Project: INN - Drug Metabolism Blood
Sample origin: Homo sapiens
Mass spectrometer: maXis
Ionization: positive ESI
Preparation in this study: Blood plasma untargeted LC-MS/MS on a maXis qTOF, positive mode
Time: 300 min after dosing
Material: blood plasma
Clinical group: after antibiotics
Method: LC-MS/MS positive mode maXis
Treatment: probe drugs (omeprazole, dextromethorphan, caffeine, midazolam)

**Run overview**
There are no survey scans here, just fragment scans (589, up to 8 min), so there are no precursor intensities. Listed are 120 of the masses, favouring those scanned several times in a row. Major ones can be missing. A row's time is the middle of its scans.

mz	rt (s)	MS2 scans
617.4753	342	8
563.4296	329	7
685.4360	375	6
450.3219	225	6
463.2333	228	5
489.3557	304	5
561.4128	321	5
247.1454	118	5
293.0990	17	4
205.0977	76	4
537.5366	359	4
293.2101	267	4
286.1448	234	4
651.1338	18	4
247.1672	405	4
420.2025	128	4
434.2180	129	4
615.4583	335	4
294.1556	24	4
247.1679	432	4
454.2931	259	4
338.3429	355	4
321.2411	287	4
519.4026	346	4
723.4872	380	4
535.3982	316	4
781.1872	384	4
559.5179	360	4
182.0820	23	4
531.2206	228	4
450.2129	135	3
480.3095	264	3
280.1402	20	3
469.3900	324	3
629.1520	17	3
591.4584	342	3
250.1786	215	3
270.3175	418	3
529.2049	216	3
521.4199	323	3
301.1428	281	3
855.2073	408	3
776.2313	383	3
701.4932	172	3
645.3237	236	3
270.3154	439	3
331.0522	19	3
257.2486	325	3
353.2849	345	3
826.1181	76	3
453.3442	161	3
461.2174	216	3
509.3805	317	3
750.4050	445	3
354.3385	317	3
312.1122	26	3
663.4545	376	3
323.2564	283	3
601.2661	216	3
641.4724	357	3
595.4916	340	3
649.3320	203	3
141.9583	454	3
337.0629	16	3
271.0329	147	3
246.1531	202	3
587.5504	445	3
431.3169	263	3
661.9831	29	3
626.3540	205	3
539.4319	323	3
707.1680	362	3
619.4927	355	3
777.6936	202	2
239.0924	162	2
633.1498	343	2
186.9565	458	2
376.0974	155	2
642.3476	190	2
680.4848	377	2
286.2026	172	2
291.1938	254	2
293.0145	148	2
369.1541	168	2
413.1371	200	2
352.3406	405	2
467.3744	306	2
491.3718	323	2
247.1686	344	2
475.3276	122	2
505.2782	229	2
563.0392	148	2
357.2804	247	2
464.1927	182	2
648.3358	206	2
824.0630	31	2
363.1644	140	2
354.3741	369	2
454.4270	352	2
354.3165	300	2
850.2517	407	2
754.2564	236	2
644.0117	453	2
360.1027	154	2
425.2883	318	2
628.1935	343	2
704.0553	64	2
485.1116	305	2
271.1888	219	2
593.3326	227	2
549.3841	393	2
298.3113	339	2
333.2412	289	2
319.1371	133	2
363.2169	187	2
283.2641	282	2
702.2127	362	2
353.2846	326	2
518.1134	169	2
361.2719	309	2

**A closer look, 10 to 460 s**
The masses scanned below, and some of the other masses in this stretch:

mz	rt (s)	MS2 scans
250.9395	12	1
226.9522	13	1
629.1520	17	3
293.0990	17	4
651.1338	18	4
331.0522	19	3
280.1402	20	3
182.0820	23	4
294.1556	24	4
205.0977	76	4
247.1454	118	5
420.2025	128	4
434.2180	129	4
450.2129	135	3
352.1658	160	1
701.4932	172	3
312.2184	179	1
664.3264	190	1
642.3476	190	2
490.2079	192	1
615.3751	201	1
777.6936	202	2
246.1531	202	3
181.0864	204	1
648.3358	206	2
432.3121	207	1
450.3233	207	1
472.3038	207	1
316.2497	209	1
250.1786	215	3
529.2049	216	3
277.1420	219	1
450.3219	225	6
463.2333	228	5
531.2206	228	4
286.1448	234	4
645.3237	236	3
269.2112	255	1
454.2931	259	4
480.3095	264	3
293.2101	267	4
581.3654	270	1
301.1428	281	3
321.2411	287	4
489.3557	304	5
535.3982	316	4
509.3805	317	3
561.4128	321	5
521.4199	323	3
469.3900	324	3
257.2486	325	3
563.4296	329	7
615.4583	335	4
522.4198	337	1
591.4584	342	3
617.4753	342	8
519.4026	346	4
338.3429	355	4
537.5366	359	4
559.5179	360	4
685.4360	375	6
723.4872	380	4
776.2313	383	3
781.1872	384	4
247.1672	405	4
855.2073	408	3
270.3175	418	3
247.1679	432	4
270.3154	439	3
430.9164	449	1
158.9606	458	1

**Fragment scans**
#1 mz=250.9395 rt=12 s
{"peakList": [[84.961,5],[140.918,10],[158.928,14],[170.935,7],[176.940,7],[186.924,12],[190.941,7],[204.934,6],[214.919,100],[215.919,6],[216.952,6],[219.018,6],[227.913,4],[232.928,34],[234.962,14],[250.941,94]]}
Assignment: Mass differences fit H2O to 232.928, 2 H2O to 214.919, CH2O2 + H2O to 186.924. Formula: undetermined. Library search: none.

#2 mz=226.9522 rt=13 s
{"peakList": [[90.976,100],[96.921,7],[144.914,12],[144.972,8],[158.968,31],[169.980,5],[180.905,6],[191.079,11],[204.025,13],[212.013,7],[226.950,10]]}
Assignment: Reads as salt cluster ion. This scan alone may not settle the call. Estimated probability 0.95.

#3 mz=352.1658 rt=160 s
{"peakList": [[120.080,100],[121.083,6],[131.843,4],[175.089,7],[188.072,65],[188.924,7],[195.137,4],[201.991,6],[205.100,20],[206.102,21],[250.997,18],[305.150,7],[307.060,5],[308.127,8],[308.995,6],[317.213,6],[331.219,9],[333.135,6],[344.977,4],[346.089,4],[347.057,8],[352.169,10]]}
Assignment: [M+H]+ of C20H21N3O3; a weak lead is H-phe-trp-oh, NC(Cc1ccccc1)C(=O)NC(Cc1c[nH]c2ccccc12)C(=O)O or something close to it. This scan alone may not settle the call. Estimated probability 0.69.
Chance of each structure for C20H21N3O3 [M+H]+: H-phe-trp-oh, NC(Cc1ccccc1)C(=O)NC(Cc1c[nH]c2ccccc12)C(=O)O 0.40 | not listed 0.60

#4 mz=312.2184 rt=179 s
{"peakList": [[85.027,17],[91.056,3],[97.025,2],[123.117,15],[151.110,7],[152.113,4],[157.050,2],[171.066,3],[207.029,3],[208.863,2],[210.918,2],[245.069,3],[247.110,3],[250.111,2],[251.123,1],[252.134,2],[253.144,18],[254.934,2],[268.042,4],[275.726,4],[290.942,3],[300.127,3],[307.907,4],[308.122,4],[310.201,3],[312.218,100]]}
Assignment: Mass differences fit C3H9N to 253.144. Best ion formula, uncertain: C17H30NO4+. Estimated probability 0.57.

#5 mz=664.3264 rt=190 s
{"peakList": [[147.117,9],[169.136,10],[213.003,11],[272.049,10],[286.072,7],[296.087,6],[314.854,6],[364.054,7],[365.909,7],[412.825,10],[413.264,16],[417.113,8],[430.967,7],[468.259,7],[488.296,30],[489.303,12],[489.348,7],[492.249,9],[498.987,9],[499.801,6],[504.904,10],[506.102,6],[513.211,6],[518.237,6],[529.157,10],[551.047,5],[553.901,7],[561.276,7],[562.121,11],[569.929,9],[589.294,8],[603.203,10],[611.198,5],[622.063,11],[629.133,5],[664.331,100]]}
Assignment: Mass differences fit C2H5NO2 to 589.294, C6H8O6 to 488.296. Best ion formula, uncertain: C32H51NNaO12+. Another ion of the same compound would help confirm this.

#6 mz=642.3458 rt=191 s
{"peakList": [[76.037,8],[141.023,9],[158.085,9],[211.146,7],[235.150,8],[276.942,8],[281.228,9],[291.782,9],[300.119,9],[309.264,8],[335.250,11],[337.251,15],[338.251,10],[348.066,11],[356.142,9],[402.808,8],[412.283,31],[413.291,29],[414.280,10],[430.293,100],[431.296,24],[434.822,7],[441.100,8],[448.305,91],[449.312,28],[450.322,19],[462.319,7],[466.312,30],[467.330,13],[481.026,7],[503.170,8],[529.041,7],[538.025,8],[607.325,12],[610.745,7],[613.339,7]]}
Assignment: Mass differences fit C6H8O6 to 466.312. Best ion formula, uncertain: C32H52NO12+. Estimated probability 0.56.
Chance of each structure for C32H51NO12 [M+H]+: CC(CCC(=O)NCC(=O)O)C1CCC2C3C(O)CC4CC(OC5OC(C(=O)O)C(O)C(O)C5O)CCC4(C)C3CC(O)C12C 0.39 | not listed 0.61

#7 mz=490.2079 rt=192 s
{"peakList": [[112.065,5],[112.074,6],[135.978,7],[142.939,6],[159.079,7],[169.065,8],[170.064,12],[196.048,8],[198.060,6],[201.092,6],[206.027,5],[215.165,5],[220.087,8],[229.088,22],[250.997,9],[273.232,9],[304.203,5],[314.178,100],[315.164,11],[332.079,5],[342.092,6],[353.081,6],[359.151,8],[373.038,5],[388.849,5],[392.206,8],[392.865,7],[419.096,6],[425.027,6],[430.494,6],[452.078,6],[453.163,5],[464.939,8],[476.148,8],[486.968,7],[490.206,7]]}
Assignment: Mass differences fit C6H8O6 to 314.178. C25H32NO9+; most likely C25H31NO9 as [M+H]+. No structure assigned. This scan alone may not settle the call. Estimated probability 0.81.
Chance of each structure for C25H31NO9 [M+H]+: COc1cc(C=CC=CC=CC(=O)N2CCCCC2)ccc1OC1OC(C(=O)O)C(O)C(O)C1O (in silico) 0.10 | not listed 0.90

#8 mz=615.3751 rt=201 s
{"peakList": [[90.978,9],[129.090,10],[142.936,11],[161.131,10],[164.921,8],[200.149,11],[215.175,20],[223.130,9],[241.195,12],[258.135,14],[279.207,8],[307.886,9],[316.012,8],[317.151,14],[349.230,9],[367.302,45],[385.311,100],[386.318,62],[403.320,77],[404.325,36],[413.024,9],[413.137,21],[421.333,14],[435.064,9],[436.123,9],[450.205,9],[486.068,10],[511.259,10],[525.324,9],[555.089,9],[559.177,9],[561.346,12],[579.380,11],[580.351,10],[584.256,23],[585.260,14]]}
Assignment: Mass differences fit 3 H2O to 561.346. Best ion formula, uncertain: C32H55O11+. Estimated probability 0.78. Likely class: Steroids and steroid derivatives.

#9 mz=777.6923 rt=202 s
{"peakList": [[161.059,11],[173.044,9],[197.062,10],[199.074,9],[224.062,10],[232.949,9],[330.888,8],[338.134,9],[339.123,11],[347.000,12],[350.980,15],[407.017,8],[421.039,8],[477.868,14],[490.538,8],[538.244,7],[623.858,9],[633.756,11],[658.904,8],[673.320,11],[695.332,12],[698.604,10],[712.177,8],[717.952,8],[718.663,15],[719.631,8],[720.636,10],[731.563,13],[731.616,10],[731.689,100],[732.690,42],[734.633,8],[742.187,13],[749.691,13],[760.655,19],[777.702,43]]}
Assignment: Mass differences fit CO to 749.691, CH2O2 to 731.689. Best ion formula, uncertain: C47H94NaO6+. This scan alone may not settle the call.

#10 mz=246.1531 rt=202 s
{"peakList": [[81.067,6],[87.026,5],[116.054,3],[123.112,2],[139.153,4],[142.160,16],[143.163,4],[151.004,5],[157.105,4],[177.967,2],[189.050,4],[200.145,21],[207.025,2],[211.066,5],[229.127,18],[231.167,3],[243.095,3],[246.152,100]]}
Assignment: Mass differences fit NH3 to 229.127. Best ion formula, uncertain: C12H24NO2S+. This scan alone may not settle the call. Estimated probability 0.78.
Chance of each structure for C12H23NO2S [M+H]+: 2-heptyl-2-methyl-1,3-thiazolidine-4-carboxylic acid, CCCCCCCC1(C)NC(C(=O)O)CS1 0.09 | CC(CC1NC(C(=O)O)CS1)CC(C)(C)C 0.05 | 2-octyl-1,3-thiazolidine-4-carboxylic acid, CCCCCCCCC1NC(C(=O)O)CS1 0.04 | not listed 0.82

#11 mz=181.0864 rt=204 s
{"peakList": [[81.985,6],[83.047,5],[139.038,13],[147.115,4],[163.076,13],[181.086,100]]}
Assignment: Mass differences fit H2O to 163.076, C3H6 to 139.038. C10H13O3+; most likely C10H12O3 as [M+H]+. No structure assigned. Estimated probability 0.83.
Chance of each structure for C10H12O3 [M+H]+: 4-hydroxy-5-(2-methylpropyl)cyclohexa-3,5-diene-1,2-dione, CC(C)CC1=CC(=O)C(=O)C=C1O 0.13 | 2-methyl-3,6,7,8-tetrahydro-2H-chromene-4,5-dione, CC1CC(=O)C2=C(CCCC2=O)O1 0.06 | 2-methyl-5-propoxycyclohexa-2,5-diene-1,4-dione, CCCOC1=CC(=O)C(C)=CC1=O 0.05 | 2,3-dihydroxy-5-propan-2-ylcyclohepta-2,4,6-trien-1-one, CC(C)c1ccc(=O)c(O)c(O)c1 0.04 | not listed 0.72

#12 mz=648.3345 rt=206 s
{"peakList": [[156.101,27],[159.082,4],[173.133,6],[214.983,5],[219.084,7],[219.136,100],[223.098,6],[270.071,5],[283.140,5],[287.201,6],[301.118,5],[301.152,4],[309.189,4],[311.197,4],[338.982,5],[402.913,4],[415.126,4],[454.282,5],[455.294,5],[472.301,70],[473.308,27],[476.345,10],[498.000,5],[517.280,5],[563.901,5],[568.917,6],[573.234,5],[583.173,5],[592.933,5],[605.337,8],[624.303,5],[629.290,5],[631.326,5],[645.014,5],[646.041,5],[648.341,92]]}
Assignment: Mass differences fit C6H8O6 to 472.301. Best ion formula, uncertain: C32H51NNaO11+. This scan alone may not settle the call. Estimated probability 0.79.
Chance of each structure for C32H51NO11 [M+Na]+: CC(CCC(=O)NCC(=O)O)C1CCC2C3CCC4CC(OC5OC(C(=O)O)C(O)C(O)C5O)CCC4(C)C3CC(O)C12C (in silico) 0.06 | Glycochenodeoxycholic acid 3-glucuronide, CC(CCC(=O)NCC(=O)O)C1CCC2C3C(O)CC4CC(OC5OC(C(=O)O)C(O)C(O)C5O)CCC4(C)C3CCC12C 0.04 | not listed 0.90

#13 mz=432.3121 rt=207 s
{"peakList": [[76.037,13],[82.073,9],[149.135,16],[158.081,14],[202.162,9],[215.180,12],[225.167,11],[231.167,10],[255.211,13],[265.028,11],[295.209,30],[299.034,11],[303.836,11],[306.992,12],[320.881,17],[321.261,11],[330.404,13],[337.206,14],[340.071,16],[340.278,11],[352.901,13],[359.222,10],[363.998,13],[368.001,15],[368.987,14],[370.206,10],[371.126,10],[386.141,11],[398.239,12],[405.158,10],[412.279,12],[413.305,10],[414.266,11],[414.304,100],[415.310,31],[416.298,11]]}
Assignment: Mass differences fit H2O to 414.304. Best ion formula, uncertain: C26H42NO4+. Much of the strong signal is not assigned to this ion.

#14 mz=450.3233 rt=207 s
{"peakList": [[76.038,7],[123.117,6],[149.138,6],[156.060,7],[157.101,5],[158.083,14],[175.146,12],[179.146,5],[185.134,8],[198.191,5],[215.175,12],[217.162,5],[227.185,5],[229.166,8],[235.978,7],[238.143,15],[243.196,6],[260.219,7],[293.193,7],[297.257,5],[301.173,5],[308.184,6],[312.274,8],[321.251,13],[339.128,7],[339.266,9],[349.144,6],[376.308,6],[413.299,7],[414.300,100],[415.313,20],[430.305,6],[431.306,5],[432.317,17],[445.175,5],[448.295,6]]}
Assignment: Mass differences fit 2 H2O to 414.300. [M+H]+ of C26H43NO5; best candidate, uncertain: glycodeoxycholic acid, CC(CCC(=O)NCC(=O)O)C1CCC2C3CCC4CC(O)CCC4(C)C3CC(O)C12C. Estimated probability 0.56.
Chance of each structure for C26H43NO5 [M+H]+: glycodeoxycholic acid, CC(CCC(=O)NCC(=O)O)C1CCC2C3CCC4CC(O)CCC4(C)C3CC(O)C12C 0.56 | Glycohyodeoxycholic acid, CC(CCC(=O)NCC(=O)O)C1CCC2C3CC(O)C4CC(O)CCC4(C)C3CCC12C 0.06 | Glycoursodeoxycholic acid, CC(CCC(=O)NCC(=O)O)C1CCC2C3C(O)CC4CC(O)CCC4(C)C3CCC12C 0.05 | not listed 0.33

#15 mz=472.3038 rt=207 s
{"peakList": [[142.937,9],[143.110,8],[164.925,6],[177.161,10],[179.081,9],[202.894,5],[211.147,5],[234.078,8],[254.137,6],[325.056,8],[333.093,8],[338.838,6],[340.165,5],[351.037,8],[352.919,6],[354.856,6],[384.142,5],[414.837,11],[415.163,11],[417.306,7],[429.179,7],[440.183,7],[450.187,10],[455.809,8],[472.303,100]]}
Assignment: Comes out with scan 14, and the two masses fit one molecule, C26H43NO5, as [M+H]+ there and [M+Na]+ here. That would make the ion C26H43NNaO5+.

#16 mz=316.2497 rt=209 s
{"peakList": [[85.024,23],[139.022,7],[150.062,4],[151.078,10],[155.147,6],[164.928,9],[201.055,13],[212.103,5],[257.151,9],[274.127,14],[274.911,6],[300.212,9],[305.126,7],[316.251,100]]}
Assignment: Ion formula C17H34NO4+; adduct and structure open. This scan alone may not settle the call.

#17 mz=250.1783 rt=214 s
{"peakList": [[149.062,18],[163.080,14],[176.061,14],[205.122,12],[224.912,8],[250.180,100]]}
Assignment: Mass differences fit C2H7N to 205.122. Best ion formula, uncertain: C15H24NO2+. This scan alone may not settle the call.

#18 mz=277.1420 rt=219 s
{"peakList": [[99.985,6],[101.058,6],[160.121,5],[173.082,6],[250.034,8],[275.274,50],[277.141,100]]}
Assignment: Ion formula C14H22NaO4+; adduct and structure open. Another ion of the same compound would help confirm this.

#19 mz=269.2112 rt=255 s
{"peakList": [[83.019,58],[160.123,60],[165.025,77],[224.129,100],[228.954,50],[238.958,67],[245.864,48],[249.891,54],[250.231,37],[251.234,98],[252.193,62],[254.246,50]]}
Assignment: Best ion formula, uncertain: C16H29O3+. This scan alone may not settle the call. Much of the strong signal is not assigned to this ion.

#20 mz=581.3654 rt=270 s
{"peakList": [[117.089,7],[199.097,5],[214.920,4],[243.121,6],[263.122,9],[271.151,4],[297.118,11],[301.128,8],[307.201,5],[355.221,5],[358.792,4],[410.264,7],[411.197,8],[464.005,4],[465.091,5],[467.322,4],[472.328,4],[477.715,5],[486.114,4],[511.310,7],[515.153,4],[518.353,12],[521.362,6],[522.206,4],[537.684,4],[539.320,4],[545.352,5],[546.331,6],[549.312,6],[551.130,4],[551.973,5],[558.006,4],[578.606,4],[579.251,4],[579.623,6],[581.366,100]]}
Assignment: Mass differences fit H2O + NH3 to 546.331, C3H6 to 539.320. Formula: undetermined. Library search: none.

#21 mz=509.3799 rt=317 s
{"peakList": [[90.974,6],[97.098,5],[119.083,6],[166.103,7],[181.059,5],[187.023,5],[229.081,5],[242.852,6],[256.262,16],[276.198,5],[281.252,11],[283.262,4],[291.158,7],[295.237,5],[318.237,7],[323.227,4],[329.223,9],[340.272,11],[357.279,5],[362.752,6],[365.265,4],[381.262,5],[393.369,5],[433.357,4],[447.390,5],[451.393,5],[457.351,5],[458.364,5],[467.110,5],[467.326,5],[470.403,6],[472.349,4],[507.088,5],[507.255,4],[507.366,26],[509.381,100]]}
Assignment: Best ion formula, uncertain: C30H53O6+. This scan alone may not settle the call.

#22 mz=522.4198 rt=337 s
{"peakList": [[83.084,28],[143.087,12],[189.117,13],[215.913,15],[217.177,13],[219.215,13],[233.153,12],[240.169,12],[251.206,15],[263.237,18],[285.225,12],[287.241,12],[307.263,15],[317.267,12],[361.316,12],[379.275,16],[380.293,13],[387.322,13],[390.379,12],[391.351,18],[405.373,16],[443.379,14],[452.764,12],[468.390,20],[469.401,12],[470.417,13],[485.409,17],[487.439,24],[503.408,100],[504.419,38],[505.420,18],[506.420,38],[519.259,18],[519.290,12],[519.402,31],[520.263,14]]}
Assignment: Mass differences fit 3 H2O to 468.390, C5H8O4 to 390.379. Fragments with one fitting formula: 83.084 C6H11+. Formula: undetermined. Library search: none.

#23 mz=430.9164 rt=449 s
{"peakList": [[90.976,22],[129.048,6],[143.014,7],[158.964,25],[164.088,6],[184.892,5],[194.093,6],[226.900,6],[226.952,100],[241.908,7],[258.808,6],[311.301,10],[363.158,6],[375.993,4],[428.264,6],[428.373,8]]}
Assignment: Reads as salt cluster ion. Estimated probability 0.80.

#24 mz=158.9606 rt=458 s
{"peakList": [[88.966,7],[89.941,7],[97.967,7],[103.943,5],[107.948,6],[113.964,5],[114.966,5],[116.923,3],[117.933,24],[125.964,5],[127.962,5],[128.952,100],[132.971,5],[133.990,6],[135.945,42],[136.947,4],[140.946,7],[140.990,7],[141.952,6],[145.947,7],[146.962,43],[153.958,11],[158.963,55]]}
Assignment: Reads as inorganic or metal-containing ion. This scan alone may not settle the call. Estimated probability 0.55.

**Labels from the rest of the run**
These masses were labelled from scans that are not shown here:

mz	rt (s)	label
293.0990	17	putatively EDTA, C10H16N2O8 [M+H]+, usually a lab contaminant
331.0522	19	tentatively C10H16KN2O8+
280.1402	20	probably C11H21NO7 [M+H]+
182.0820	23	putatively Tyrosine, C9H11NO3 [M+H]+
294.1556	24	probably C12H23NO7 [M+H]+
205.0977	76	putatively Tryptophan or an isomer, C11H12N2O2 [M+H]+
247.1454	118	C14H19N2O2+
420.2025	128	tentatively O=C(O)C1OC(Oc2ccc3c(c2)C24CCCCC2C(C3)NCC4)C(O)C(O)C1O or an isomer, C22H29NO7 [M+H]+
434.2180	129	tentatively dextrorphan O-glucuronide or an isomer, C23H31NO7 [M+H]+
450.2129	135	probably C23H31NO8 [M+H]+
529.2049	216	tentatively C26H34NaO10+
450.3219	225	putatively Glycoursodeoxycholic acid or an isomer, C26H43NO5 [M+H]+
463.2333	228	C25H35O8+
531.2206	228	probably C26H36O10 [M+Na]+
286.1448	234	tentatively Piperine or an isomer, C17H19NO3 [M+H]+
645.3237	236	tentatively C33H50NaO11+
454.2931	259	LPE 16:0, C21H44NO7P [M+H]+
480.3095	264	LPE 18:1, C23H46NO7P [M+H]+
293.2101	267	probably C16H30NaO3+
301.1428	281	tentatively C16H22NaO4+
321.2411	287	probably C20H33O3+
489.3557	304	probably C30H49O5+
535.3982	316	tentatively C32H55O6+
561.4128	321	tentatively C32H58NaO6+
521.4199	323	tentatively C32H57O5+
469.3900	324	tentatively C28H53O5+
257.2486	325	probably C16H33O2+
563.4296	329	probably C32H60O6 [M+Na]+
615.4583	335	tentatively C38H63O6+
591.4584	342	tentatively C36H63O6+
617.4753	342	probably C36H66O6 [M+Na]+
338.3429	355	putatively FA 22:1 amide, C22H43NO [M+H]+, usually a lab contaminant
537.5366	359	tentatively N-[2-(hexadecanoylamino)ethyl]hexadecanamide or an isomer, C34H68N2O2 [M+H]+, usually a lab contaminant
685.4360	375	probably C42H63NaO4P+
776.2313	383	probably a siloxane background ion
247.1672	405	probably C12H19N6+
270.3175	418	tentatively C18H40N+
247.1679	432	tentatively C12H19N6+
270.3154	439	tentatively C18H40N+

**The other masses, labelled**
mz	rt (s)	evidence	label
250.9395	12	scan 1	unknown
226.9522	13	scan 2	probably a salt cluster ion
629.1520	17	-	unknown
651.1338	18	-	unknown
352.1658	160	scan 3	tentatively H-phe-trp-oh or an isomer, C20H21N3O3 [M+H]+
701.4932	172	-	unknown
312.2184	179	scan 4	tentatively C17H30NO4+
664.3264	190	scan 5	tentatively C32H51NNaO12+
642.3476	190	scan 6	tentatively C32H52NO12+
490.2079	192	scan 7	probably C25H31NO9 [M+H]+
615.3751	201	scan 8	tentatively C32H55O11+
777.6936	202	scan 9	tentatively C47H94NaO6+
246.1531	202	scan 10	tentatively C12H24NO2S+
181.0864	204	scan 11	probably C10H12O3 [M+H]+
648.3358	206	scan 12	tentatively C32H51NNaO11+
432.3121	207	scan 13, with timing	probably [M+H-H2O]+ of the molecule that gives 450.3233 (tentatively glycodeoxycholic acid)
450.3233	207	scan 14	tentatively glycodeoxycholic acid, C26H43NO5 [M+H]+
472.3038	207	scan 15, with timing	probably [M+Na]+ of the molecule that gives 450.3233 (tentatively glycodeoxycholic acid)
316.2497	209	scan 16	probably C17H34NO4+
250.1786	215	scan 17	tentatively C15H24NO2+
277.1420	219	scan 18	probably C14H22NaO4+
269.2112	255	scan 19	tentatively C16H29O3+ (the spectrum may be mixed)
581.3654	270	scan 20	unknown
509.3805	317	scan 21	tentatively C30H53O6+
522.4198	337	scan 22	unknown
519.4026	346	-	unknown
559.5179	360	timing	probably [M+Na]+ of the molecule that gives 537.5366 (tentatively N-[2-(hexadecanoylamino)ethyl]hexadecanamide or an isomer), usually a lab contaminant
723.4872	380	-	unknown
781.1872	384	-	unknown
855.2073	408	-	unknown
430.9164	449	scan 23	probably a salt cluster ion
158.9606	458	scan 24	probably an inorganic or metal-containing ion

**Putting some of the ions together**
- At 207 s, 3 masses probably come from one molecule, tentatively glycodeoxycholic acid (C26H43NO5): 450.3233 [M+H]+, 472.3038 [M+Na]+ and 432.3121 [M+H-H2O]+.
- At 359 s, 2 masses probably come from one molecule, tentatively N-[2-(hexadecanoylamino)ethyl]hexadecanamide or an isomer (C34H68N2O2), usually a lab contaminant: 537.5366 [M+H]+ and 559.5179 [M+Na]+.